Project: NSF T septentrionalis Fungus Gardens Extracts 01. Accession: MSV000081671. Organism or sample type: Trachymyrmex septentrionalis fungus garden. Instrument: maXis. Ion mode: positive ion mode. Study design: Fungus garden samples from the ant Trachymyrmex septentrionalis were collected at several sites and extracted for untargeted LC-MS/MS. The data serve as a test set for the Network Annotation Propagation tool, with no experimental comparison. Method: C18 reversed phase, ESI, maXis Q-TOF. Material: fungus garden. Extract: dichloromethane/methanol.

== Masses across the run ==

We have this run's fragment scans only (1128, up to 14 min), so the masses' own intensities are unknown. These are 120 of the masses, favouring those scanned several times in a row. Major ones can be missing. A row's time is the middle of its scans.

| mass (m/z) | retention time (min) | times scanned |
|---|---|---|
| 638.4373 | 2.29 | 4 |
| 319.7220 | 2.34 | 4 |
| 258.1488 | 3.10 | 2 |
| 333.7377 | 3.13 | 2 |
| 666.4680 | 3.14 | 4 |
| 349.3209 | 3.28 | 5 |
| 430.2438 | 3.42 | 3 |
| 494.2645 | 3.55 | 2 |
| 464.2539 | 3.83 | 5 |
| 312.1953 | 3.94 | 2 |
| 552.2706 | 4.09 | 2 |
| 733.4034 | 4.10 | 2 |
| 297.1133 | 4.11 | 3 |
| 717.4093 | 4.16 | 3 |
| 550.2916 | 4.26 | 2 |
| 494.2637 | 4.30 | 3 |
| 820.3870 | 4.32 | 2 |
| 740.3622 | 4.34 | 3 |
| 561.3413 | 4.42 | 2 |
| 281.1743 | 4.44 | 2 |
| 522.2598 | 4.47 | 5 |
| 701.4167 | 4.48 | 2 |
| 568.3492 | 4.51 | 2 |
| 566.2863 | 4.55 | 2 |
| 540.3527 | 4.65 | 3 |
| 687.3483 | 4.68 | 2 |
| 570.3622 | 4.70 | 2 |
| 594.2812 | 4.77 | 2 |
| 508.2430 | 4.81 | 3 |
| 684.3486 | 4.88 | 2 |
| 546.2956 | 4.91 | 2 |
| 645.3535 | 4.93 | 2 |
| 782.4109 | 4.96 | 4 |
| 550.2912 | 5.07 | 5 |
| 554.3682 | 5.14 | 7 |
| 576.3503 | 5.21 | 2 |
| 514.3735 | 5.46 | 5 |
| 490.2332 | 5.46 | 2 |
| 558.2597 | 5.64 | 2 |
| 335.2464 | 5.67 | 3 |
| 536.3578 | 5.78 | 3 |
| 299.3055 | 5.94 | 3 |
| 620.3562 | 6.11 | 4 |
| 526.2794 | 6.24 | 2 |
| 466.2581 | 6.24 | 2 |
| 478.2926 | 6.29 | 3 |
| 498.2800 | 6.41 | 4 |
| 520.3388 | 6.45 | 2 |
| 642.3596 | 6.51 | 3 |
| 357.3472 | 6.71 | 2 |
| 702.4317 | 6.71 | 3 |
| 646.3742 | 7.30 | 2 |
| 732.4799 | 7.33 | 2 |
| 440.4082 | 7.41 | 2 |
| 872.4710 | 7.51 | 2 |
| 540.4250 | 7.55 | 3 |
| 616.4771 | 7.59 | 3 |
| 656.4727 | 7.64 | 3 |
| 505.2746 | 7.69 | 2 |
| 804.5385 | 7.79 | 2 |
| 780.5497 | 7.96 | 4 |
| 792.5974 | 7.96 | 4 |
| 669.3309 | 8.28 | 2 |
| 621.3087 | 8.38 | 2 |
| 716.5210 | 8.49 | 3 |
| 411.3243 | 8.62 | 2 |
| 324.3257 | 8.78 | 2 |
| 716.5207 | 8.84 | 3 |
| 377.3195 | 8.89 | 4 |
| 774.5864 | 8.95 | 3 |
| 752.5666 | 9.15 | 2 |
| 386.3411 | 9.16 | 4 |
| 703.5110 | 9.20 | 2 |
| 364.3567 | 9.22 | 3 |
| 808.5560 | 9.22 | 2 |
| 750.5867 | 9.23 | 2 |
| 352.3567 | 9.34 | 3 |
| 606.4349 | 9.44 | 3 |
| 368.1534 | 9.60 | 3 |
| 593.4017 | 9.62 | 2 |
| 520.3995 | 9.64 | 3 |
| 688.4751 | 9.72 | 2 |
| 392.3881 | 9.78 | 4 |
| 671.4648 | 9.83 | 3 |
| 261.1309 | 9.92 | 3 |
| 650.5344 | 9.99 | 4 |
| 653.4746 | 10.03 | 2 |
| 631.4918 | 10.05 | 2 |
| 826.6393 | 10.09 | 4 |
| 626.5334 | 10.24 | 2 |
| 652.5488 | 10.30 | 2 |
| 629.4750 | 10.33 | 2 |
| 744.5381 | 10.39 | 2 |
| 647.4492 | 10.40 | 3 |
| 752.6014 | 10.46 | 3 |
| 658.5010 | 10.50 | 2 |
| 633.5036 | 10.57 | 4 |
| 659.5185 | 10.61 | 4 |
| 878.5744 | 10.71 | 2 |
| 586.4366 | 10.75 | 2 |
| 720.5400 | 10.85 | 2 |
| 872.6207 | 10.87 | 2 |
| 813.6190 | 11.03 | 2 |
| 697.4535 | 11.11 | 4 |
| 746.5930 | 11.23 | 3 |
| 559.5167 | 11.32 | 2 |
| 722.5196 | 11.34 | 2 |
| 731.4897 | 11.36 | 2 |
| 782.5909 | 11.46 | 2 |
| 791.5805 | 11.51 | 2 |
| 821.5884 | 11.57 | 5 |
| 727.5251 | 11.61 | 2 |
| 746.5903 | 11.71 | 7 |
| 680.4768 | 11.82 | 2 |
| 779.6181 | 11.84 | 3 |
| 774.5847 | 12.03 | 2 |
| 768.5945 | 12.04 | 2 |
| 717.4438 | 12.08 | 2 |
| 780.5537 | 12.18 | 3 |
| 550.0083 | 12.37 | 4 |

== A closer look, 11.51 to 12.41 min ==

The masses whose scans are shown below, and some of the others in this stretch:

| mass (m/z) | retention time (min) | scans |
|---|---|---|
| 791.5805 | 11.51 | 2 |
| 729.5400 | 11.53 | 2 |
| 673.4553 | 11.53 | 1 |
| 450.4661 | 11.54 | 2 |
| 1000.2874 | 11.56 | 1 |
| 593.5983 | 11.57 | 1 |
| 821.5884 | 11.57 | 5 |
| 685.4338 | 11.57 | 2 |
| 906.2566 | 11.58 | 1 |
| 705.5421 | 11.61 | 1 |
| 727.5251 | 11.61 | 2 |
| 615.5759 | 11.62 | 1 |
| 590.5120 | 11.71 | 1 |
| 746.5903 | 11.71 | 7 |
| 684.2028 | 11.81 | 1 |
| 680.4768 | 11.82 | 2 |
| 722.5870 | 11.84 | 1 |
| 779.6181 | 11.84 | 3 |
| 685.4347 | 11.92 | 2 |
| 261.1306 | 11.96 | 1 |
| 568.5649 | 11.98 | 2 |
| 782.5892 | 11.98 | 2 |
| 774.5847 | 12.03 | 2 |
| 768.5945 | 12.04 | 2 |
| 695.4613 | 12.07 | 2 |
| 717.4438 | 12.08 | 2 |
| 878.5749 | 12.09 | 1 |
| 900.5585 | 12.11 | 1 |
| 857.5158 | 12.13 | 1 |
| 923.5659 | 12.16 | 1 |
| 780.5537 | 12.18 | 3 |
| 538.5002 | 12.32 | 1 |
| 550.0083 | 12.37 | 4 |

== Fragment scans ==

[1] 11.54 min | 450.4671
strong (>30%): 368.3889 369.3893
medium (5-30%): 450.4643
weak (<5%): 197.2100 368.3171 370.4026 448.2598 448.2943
The ion is C30H60NO+. Estimated probability 0.90.
Chance of each structure for C30H59NO [M+H]+:
  CCCCCCCCCCCCCCCCCCCCCCCC(=O)NC1CCCCC1 (in silico) 0.10
  not listed 0.90
Annotated peaks:
  368.3889 C24H50NO+ loss of C6H10
  370.4026 C24H52NO+ loss of C6H8
  450.4643 C30H60NO+ (precursor)

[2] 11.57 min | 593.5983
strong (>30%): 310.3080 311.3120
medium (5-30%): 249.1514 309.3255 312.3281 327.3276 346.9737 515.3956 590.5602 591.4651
Ion formula probably C38H77N2O2+.

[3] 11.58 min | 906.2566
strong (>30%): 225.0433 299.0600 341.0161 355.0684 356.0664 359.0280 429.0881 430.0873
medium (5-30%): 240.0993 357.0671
Reads as siloxane background ion. This scan alone may not settle the call. Estimated probability 0.93.

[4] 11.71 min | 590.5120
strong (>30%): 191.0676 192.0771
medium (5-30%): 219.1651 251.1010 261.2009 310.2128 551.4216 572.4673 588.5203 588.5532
Ion formula probably C37H68NO4+. This scan alone may not settle the call. Much of the strong signal is not assigned to this ion.

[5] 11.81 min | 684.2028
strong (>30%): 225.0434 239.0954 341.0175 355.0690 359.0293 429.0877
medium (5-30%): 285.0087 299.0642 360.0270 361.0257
Reads as siloxane background ion. Estimated probability 0.95.

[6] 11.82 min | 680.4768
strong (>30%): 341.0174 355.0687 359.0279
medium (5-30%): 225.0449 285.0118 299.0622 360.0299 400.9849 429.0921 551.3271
Reads as siloxane background ion. This scan alone may not settle the call. Estimated probability 0.93.

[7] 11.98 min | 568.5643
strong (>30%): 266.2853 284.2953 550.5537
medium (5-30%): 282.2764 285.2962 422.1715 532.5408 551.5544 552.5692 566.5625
A weak lead: Cer 36:0;O2, C36H73NO3, [M+H]+. This scan alone may not settle the call. Estimated probability 0.52.
Annotated peaks:
  284.2953 C18H38NO+
  550.5537 C36H72NO2+ loss of H2O

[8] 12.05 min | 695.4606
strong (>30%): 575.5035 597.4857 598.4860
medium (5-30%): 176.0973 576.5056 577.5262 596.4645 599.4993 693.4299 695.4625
The ion is C37H69NaO8P+.

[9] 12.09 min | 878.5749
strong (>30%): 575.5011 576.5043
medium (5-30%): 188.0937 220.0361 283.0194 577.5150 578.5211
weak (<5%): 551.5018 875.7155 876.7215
The ion is C45H85NO13P+. Estimated probability 1.00. Class: Glycerophospholipids.
Annotated peaks:
  220.0361 C7H11NO5P+
  575.5011 C37H67O4+

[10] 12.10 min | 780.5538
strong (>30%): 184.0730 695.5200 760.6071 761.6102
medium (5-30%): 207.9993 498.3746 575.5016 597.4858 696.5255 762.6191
[M+H]+ of PC 36:5, C44H78NO8P (rule-based lipid annotation).
Annotated peaks:
  184.0730 C5H15NO4P+
  575.5016 C37H67O4+

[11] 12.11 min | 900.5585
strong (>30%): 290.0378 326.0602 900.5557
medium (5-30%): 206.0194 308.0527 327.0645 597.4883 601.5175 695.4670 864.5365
The ion is C45H84NNaO13P+.

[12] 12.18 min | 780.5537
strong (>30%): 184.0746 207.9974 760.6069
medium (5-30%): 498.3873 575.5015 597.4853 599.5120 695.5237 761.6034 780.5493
PC 36:5, C44H78NO8P, [M+H]+; phosphatidylcholine by its class-specific fragments.
Annotated peaks:
  575.5015 C37H67O4+
  780.5493 C44H79NO8P+ (precursor)

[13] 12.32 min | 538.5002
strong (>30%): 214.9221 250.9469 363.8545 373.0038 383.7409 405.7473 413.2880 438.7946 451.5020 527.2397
Reads as inorganic or metal-containing ion. Estimated probability 0.65.

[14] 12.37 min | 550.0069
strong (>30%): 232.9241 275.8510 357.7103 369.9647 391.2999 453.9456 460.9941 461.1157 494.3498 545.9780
Reads as inorganic or metal-containing ion. Estimated probability 0.65.

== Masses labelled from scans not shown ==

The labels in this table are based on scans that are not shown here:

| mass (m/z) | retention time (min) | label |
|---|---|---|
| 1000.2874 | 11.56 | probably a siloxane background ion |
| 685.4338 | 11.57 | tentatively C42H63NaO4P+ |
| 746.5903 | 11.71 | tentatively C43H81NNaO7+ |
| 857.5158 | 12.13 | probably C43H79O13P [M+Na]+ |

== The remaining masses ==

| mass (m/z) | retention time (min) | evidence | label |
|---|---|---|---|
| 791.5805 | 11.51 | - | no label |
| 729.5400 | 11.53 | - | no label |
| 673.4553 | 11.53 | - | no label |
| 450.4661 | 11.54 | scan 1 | C30H60NO+ |
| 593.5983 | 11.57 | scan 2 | tentatively C38H77N2O2+ |
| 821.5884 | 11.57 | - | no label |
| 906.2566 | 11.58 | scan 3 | probably a siloxane background ion |
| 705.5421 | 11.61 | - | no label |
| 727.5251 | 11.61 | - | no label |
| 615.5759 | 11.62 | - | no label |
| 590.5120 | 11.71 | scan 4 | tentatively C37H68NO4+ (the spectrum may be mixed) |
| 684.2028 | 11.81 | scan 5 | probably a siloxane background ion |
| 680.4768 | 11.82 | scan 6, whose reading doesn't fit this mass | no label |
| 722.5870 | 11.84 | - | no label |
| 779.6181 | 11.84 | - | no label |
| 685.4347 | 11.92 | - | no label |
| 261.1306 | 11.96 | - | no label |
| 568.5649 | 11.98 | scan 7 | tentatively Cer 36:0;O2, C36H73NO3 [M+H]+ |
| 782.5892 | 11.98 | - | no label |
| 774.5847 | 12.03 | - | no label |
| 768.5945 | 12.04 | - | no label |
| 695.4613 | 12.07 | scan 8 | probably C37H69NaO8P+ |
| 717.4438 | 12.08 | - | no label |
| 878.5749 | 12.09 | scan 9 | C45H85NO13P+ |
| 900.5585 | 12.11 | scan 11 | probably C45H84NNaO13P+ |
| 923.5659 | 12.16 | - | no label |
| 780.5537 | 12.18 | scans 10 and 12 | PC 36:5, C44H78NO8P [M+H]+ |
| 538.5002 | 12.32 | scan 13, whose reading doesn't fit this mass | no label |
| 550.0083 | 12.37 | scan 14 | probably an inorganic or metal-containing ion |